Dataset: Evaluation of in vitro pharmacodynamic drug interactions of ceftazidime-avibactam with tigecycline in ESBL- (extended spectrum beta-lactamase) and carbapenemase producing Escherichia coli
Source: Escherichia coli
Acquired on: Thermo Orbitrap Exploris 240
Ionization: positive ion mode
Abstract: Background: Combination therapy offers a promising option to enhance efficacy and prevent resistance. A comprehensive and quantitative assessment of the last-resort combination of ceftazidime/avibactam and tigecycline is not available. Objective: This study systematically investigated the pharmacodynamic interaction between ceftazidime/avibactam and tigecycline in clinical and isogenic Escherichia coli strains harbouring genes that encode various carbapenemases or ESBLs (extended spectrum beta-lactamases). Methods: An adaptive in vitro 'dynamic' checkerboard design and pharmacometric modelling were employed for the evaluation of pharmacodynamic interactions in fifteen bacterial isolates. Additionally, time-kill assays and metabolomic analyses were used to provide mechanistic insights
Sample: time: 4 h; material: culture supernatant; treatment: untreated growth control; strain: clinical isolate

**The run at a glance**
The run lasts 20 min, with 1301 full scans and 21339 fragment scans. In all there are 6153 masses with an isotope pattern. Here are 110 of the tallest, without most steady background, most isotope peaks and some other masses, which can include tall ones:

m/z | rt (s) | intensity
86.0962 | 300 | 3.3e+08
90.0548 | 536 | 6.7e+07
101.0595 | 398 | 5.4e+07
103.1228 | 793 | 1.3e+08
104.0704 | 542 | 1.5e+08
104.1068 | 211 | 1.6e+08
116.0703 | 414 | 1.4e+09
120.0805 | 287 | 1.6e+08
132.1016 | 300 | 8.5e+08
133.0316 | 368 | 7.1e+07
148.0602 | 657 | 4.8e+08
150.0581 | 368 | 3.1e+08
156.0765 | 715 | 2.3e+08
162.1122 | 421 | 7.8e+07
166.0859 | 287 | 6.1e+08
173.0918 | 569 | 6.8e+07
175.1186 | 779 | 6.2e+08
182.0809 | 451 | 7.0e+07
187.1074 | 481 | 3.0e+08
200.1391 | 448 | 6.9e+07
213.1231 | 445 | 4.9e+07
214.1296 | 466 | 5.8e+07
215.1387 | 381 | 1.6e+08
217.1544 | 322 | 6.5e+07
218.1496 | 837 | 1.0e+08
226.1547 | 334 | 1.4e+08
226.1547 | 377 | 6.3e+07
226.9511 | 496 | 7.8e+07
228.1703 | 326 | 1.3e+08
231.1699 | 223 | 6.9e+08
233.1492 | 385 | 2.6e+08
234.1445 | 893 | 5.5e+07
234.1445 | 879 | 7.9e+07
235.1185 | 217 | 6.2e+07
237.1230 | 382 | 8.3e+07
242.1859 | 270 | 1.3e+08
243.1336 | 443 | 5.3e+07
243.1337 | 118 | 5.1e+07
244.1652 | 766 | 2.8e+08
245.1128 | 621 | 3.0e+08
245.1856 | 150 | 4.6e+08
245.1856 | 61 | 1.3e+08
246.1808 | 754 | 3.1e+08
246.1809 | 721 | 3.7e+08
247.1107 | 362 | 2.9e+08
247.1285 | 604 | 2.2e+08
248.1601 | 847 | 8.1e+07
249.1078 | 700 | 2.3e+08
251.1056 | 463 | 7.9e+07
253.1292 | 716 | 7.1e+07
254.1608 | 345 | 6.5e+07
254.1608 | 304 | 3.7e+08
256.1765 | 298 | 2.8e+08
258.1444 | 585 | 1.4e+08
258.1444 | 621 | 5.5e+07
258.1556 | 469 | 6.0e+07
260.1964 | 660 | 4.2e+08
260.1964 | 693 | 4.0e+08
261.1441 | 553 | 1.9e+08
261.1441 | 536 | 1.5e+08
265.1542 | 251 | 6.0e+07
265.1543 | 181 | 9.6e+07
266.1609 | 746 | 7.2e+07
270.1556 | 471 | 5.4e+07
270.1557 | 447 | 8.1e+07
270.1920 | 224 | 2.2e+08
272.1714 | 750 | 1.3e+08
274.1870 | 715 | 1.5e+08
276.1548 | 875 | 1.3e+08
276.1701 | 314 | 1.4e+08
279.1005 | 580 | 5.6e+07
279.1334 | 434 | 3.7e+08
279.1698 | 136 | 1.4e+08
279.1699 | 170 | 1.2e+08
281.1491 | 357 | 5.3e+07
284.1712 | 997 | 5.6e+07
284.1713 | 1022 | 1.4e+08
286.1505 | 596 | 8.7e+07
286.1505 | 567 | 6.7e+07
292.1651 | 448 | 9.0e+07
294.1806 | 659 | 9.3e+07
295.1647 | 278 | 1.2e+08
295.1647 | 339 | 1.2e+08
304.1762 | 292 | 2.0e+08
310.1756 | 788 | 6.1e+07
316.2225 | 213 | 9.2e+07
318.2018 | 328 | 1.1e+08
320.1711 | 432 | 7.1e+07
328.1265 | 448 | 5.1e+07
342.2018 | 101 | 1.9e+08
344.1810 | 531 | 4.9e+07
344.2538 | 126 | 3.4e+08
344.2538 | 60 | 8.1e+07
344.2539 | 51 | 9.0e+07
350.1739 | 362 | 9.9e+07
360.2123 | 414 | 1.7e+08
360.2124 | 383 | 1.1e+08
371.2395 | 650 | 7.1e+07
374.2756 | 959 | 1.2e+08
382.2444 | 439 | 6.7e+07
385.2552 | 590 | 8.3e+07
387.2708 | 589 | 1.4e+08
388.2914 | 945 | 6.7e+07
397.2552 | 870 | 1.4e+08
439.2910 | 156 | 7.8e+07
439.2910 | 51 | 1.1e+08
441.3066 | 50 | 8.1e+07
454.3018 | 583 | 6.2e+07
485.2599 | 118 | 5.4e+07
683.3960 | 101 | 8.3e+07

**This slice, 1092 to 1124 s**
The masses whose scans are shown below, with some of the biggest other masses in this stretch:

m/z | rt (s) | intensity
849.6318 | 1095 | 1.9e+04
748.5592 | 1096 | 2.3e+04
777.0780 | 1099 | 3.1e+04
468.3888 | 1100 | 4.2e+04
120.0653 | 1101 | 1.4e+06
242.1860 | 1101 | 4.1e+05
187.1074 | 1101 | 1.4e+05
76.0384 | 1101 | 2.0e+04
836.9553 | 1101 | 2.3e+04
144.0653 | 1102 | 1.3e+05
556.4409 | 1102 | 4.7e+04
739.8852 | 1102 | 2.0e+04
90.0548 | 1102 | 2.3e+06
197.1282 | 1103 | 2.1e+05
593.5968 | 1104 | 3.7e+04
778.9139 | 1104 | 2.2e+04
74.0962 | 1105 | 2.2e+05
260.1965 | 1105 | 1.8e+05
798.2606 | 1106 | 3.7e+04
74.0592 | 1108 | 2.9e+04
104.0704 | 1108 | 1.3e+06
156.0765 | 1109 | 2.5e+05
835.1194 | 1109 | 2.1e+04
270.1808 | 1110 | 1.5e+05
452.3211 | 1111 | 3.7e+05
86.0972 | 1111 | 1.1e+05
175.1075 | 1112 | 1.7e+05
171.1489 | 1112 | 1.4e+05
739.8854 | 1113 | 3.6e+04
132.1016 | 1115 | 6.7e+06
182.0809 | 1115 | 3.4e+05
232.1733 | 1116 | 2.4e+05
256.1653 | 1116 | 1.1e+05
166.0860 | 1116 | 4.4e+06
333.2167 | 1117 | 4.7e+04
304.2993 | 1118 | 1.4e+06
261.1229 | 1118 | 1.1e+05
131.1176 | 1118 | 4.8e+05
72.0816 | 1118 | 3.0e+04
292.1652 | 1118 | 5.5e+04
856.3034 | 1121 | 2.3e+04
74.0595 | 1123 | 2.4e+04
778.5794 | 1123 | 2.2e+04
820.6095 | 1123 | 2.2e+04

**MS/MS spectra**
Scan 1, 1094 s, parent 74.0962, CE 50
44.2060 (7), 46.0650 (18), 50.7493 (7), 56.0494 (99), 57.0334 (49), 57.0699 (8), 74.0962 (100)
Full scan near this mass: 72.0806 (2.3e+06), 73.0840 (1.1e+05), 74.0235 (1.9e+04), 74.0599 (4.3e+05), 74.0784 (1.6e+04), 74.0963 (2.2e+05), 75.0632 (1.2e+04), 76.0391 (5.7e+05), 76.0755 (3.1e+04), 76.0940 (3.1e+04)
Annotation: Ion C4H12N+, likely [M+H]+ of C4H11N; structure open. The spectrum may be mixed.

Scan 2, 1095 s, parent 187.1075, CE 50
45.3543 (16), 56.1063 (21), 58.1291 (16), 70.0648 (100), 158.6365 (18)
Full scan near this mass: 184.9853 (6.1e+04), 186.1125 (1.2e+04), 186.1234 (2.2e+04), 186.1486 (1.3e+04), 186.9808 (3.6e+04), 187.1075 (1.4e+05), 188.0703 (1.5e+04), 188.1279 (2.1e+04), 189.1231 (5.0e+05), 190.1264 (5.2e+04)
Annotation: Ion C8H15N2O3+, likely [M+H]+ of C8H14N2O3; structure open. This scan alone may not settle the call.
Peak formulas, by exact mass: 70.0648 = C4H8N+
Structure candidates for C8H14N2O3 [M+H]+, most likely first: Alanyl-proline, CC(N)C(=O)N1CCCC1C(=O)O: 0.10; Methyl prolylglycinate, COC(=O)CNC(=O)C1CCCN1: 0.05; other: 0.85

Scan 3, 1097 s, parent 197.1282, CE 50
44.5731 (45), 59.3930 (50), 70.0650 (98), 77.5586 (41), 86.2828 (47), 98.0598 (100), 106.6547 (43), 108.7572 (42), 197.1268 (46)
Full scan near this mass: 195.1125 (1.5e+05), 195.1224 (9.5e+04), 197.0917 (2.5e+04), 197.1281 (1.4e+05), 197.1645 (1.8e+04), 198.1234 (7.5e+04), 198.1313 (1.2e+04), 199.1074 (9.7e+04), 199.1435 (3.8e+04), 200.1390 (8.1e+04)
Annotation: Ion formula C10H17N2O2+; adduct and structure open. This scan alone may not settle the call. Some main peaks are unassigned, so the spectrum may be mixed.

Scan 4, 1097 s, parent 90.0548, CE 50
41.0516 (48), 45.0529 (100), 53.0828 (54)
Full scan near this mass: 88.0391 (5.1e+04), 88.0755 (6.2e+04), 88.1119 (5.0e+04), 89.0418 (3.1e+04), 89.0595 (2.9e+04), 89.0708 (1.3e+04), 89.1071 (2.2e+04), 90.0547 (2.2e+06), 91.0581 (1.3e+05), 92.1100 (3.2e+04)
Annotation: Best ion formula, uncertain: C3H8NO2+. Some main peaks are unassigned, so the spectrum may be mixed.

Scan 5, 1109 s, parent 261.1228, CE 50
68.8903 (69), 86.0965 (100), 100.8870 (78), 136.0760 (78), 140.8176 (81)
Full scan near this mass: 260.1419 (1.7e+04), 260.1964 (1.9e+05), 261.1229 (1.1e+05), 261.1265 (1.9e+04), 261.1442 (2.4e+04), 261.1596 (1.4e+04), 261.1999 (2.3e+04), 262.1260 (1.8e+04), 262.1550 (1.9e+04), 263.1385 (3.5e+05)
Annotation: Best ion formula, uncertain: C14H17N2O3+. Some main peaks are unassigned, so the spectrum may be mixed.

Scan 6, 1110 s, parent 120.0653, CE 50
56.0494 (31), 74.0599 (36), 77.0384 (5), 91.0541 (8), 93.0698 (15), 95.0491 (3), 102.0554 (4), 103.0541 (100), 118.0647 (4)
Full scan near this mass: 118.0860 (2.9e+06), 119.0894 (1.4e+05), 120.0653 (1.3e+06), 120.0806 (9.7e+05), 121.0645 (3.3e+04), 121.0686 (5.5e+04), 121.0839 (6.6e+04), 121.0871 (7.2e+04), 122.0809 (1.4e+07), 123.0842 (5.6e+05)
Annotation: Ion formula C4H10NO3+; adduct and structure open.

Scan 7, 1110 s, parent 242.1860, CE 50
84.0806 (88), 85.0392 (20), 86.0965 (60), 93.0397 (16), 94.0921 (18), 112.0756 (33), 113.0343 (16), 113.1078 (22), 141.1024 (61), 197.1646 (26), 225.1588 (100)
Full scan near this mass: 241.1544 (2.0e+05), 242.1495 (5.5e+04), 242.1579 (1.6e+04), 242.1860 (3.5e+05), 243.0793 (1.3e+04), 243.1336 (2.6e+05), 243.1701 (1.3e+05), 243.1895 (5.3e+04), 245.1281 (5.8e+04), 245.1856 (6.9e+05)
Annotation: Ion C12H24N3O2+, likely [M+H]+ of C12H23N3O2; structure open.
Peak formulas, by exact mass: 225.1588 = C12H21N2O2+ loss of NH3; 197.1646 = C11H21N2O+ loss of CH3NO; 141.1024 = C7H13N2O+; 113.1078 = C6H13N2+; 113.0343 = C4H5N2O2+; 112.0756 = C6H10NO+; 86.0965 = C5H12N+; 85.0392 = C3H5N2O+; 84.0806 = C5H10N+
Structure candidates for C12H23N3O2 [M+H]+, most likely first: 3-(4-aminobutyl)-6-(2-methylpropyl)piperazine-2,5-dione, CC(C)CC1NC(=O)C(CCCCN)NC1=O: 0.29; 3-(4-aminobutyl)-6-[(2S)-butan-2-yl]piperazine-2,5-dione, CCC(C)C1NC(=O)C(CCCCN)NC1=O (in silico): 0.10; other: 0.61

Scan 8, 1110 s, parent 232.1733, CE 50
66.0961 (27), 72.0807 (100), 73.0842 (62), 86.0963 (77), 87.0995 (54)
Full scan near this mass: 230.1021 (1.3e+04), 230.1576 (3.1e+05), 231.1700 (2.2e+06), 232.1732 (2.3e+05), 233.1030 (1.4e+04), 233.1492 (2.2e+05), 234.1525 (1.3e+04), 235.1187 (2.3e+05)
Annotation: Tentatively ValylIsoleucine, CCC(C)C(NC(=O)C(N)C(C)C)C(=O)O or a related isomer (C11H22N2O3, [M+H]+). Likely class: Carboxylic acids and derivatives. What was isolated is the M+1 isotope of that ion.

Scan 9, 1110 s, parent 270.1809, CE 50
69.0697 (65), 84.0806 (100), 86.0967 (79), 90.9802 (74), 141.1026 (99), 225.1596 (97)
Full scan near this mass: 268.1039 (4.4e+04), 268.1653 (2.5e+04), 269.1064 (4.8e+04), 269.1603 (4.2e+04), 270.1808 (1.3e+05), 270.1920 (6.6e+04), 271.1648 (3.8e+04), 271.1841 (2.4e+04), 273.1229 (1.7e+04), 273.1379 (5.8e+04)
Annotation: Ion formula C13H24N3O3+; adduct and structure open. This scan alone may not settle the call.
Peak formulas, by exact mass: 225.1596 = C12H21N2O2+ loss of CH3NO; 141.1026 = C7H13N2O+; 86.0967 = C5H12N+; 84.0806 = C5H10N+; 69.0697 = C5H9+

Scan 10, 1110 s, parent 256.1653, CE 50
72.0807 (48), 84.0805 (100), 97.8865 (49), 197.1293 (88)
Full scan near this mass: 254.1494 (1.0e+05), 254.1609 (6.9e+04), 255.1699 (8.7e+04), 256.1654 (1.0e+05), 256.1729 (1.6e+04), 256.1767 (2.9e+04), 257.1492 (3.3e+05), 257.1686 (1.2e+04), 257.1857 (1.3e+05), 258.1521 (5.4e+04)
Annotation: Best ion formula, uncertain: C12H22N3O3+.
Peak formulas, by exact mass: 84.0805 = C5H10N+; 72.0807 = C4H10N+

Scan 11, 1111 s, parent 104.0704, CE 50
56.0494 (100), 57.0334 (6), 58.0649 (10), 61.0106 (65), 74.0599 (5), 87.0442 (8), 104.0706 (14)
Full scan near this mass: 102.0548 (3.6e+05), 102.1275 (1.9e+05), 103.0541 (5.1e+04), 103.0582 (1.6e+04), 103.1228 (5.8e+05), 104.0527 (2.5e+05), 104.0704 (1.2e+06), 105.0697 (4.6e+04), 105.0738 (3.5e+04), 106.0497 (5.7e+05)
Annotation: Ion C4H10NO2+, likely [M+H]+ of C4H9NO2; structure open.
Peak formulas, by exact mass: 104.0706 = C4H10NO2+ precursor; 87.0442 = C4H7O2+ loss of NH3; 74.0599 = C3H8NO+ loss of CH2O; 58.0649 = C3H8N+ loss of CH2O2; 57.0334 = C3H5O+ loss of CH5NO; 56.0494 = C3H6N+ loss of CH4O2
Structure candidates for C4H9NO2 [M+H]+, most likely first: (3-aminooxetan-3-yl)methanol, NC1(CO)COC1: 0.11; other: 0.89

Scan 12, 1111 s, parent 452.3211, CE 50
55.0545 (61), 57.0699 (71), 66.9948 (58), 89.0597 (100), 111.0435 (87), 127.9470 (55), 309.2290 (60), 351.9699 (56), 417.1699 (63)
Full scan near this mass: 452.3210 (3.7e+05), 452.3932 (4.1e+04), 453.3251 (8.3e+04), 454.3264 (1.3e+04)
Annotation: Best ion formula, uncertain: C22H46NO8+.
Peak formulas, by exact mass: 111.0435 = C6H7O2+; 89.0597 = C4H9O2+; 57.0699 = C4H9+; 55.0545 = C4H7+
Structure candidates for C22H42O8 [M+NH4]+, most likely first: CCCCCCCCCCCC(=O)OCC(O)C1OCC(OCCO)C1OCCO: 0.49; Bis[2-(2-butoxyethoxy)ethyl] hexandioate, CCCCOCCOCCOC(=O)CCCCC(=O)OCCOCCOCCCC: 0.04; other: 0.47

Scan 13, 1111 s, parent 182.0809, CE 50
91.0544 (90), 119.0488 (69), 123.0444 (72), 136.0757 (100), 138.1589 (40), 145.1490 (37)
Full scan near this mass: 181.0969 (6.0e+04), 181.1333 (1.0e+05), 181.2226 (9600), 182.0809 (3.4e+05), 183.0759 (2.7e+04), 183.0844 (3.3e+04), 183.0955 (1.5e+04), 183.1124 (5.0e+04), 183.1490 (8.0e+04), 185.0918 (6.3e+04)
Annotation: Likely Tyrosine, NC(Cc1ccc(O)cc1)C(=O)O (C9H11NO3, [M+H]+).
Peak formulas, by exact mass: 136.0757 = C8H10NO+ tyrosine immonium; 123.0444 = C7H7O2+ loss of C2H5NO; 119.0488 = C8H7O+ loss of CH5NO2; 91.0544 = C7H7+ benzyl/tropylium
Structure candidates for C9H11NO3 [M+H]+, most likely first: Tyrosine, NC(Cc1ccc(O)cc1)C(=O)O: 0.89; other: 0.11

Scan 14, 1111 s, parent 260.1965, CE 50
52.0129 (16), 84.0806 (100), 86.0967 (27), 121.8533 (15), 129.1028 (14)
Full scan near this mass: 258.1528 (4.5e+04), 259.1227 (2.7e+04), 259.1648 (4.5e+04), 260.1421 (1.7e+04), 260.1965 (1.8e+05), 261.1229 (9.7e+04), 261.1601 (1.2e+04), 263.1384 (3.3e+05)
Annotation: Ion C12H26N3O3+, likely [M+H]+ of C12H25N3O3; structure open. Likely class: Carboxylic acids and derivatives.
Peak formulas, by exact mass: 129.1028 = C6H13N2O+; 86.0967 = C5H12N+; 84.0806 = C5H10N+

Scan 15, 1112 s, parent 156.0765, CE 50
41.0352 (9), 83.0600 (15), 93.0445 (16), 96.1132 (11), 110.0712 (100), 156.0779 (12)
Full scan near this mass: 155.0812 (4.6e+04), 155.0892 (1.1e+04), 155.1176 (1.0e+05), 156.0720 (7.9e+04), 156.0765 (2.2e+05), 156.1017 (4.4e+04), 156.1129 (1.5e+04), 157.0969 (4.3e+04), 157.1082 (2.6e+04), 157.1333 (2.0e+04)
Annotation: Ion C6H10N3O2+, likely [M+H]+ of C6H9N3O2; structure open.
Peak formulas, by exact mass: 156.0779 = C6H10N3O2+ precursor; 110.0712 = C5H8N3+ loss of CH2O2; 93.0445 = C5H5N2+ loss of CH5NO2; 83.0600 = C4H7N2+ loss of C2H3NO2
Structure candidates for C6H9N3O2 [M+H]+, most likely first: histidine, NC(Cc1c[nH]cn1)C(=O)O: 0.40; other: 0.60

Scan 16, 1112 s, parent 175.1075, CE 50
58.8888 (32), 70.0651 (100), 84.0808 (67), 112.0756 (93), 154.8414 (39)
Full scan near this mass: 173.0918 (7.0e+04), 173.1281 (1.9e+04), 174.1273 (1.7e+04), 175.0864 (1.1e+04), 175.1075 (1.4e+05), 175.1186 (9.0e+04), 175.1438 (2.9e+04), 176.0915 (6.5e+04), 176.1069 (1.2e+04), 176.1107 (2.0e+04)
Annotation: Ion C7H15N2O3+, likely [M+H]+ of C7H14N2O3; structure open. Likely class: Carboxylic acids and derivatives.
Peak formulas, by exact mass: 112.0756 = C6H10NO+ loss of CH5NO2; 84.0808 = C5H10N+ loss of C2H5NO3; 70.0651 = C4H8N+
Structure candidates for C7H14N2O3 [M+H]+, most likely first: N-epsilon-Formyl-L-lysine, NC(CCCCNC=O)C(=O)O: 0.12; 2,5-diamino-6-oxoheptanoic acid, CC(=O)C(N)CCC(N)C(=O)O: 0.04; other: 0.84

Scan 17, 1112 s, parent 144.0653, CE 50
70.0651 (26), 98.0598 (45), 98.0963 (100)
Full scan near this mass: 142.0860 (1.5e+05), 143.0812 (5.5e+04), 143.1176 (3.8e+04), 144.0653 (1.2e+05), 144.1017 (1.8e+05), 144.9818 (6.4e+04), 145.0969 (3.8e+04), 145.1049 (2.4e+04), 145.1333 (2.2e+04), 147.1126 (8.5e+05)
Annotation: Ion C6H10NO3+, likely [M+H]+ of C6H9NO3; structure open. Some main peaks are unassigned, so the spectrum may be mixed. The spectrum may be mixed.

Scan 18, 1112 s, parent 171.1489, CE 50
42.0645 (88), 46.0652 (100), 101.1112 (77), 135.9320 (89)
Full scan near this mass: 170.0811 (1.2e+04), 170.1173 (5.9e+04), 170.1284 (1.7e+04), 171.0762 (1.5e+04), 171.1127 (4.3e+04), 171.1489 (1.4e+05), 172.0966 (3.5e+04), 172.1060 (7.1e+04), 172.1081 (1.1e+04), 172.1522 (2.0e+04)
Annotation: Ion C9H19N2O+, likely [M+H]+ of C9H18N2O; structure open. Some main peaks are unassigned, so the spectrum may be mixed.

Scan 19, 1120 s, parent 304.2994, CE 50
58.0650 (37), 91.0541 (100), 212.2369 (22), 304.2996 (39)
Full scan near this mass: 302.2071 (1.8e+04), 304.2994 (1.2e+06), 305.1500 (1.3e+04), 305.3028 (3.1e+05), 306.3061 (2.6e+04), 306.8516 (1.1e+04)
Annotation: [M]+ of C21H38N: Benzododecinium, CCCCCCCCCCCC[N+](C)(C)Cc1ccccc1, or an isomer much like it.
Peak formulas, by exact mass: 304.2996 = C21H38N+ precursor; 212.2369 = C14H30N+ loss of C7H8; 91.0541 = C7H7+; 58.0650 = C3H8N+

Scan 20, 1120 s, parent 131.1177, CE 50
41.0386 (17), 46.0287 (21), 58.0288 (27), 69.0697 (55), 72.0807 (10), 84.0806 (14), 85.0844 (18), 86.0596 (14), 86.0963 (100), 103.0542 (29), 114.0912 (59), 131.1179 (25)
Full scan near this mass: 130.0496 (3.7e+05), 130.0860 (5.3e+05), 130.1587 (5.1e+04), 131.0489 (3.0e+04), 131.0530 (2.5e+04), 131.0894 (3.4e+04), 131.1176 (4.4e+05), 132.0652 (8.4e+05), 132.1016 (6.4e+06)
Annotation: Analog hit: C3 1 N-Acyl Cadaverine | C=CC(=O)NCCCCCN | [M+H]+ | delta -26.0157 | -C2H2. 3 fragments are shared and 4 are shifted. Formula C6H14N2O, [M+H]+. The formula is firmer than the structure.
Peak formulas, by exact mass: 131.1179 = C6H15N2O+ precursor; 114.0912 = C6H12NO+ loss of NH3; 86.0963 = C5H12N+ loss of CH3NO; 84.0806 = C5H10N+ loss of CH5NO; 72.0807 = C4H10N+ loss of C2H5NO; 69.0697 = C5H9+ loss of CH6N2O; 58.0288 = C2H4NO+ loss of C4H11N; 46.0287 = CH4NO+ loss of C5H11N

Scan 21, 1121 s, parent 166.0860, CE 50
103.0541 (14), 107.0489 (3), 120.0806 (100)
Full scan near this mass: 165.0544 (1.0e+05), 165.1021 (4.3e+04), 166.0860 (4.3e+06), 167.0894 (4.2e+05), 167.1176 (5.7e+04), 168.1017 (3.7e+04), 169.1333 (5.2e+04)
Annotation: [M+H]+ of Phenylalanine (C9H11NO2); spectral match. NC(Cc1ccccc1)C(=O)O. (Carboxylic acids and derivatives).
Peak formulas, by exact mass: 120.0806 = C8H10N+ loss of CH2O2; 107.0489 = C7H7O+ loss of C2H5NO; 103.0541 = C8H7+ loss of CH5NO2

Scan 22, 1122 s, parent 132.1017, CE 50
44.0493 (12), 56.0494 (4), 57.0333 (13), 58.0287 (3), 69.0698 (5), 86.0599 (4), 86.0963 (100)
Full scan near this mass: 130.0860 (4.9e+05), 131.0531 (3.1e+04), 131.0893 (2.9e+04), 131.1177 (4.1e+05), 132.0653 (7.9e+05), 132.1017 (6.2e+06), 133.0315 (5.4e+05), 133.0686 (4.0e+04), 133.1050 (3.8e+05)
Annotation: Tentative: Leucine (C6H13NO2, [M+H]+), CC(C)CC(N)C(=O)O, or a close isomer. Could also be Norleucine (CCCCC(N)C(=O)O). (Carboxylic acids and derivatives).
Peak formulas, by exact mass: 86.0963 = C5H12N+ loss of CH2O2; 69.0698 = C5H9+ loss of CH5NO2; 44.0493 = C2H6N+ loss of C4H8O2

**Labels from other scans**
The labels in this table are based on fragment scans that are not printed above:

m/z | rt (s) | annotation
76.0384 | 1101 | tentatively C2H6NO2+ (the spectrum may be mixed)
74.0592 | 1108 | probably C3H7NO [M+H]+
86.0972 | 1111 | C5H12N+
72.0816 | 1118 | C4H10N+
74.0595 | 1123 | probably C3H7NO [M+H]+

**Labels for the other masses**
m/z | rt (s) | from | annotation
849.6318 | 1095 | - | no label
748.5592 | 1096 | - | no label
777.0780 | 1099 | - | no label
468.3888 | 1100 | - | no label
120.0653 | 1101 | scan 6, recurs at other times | probably C4H10NO3+ (perhaps background, or a peak's tail)
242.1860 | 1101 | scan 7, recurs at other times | probably C12H23N3O2 [M+H]+ (perhaps background, or a peak's tail)
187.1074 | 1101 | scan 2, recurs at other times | probably C8H14N2O3 [M+H]+ (perhaps background, or a peak's tail)
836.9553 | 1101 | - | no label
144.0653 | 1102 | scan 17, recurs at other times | probably C6H9NO3 [M+H]+ (the spectrum may be mixed) (perhaps background, or a peak's tail)
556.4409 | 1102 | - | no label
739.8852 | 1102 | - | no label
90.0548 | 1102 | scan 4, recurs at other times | tentatively C3H8NO2+ (the spectrum may be mixed) (perhaps background, or a peak's tail)
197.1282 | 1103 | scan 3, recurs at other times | probably C10H17N2O2+ (the spectrum may be mixed) (perhaps background, or a peak's tail)
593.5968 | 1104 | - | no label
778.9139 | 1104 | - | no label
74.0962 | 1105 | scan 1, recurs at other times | probably C4H11N [M+H]+ (the spectrum may be mixed) (perhaps background, or a peak's tail)
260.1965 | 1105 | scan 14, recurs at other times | probably C12H25N3O3 [M+H]+ (perhaps background, or a peak's tail)
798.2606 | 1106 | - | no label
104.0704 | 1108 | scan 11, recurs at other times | probably C4H9NO2 [M+H]+ (perhaps background, or a peak's tail)
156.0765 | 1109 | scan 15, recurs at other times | probably C6H9N3O2 [M+H]+ (perhaps background, or a peak's tail)
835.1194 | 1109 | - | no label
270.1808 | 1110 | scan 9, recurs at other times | probably C13H24N3O3+ (perhaps background, or a peak's tail)
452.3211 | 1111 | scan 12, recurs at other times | tentatively C22H46NO8+ (perhaps background, or a peak's tail)
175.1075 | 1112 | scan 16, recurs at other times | probably C7H14N2O3 [M+H]+ (perhaps background, or a peak's tail)
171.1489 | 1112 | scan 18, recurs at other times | probably C9H18N2O [M+H]+ (the spectrum may be mixed) (perhaps background, or a peak's tail)
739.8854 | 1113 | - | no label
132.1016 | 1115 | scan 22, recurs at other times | tentatively Leucine or an isomer, C6H13NO2 [M+H]+ (perhaps background, or a peak's tail)
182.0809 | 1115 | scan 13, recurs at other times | likely Tyrosine, C9H11NO3 [M+H]+ (perhaps background, or a peak's tail)
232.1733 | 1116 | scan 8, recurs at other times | perhaps an isotope peak of C11H23N2O3+ (perhaps background, or a peak's tail)
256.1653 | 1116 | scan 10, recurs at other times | tentatively C12H22N3O3+ (perhaps background, or a peak's tail)
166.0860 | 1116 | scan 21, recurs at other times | putatively Phenylalanine, C9H11NO2 [M+H]+ (perhaps background, or a peak's tail)
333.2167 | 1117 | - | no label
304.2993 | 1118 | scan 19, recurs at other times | Benzododecinium or an isomer, C21H38N [M]+, usually a lab contaminant (perhaps background, or a peak's tail)
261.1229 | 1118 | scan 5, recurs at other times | tentatively C14H17N2O3+ (the spectrum may be mixed) (perhaps background, or a peak's tail)
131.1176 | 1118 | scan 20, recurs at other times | probably C6H14N2O [M+H]+ (perhaps background, or a peak's tail)
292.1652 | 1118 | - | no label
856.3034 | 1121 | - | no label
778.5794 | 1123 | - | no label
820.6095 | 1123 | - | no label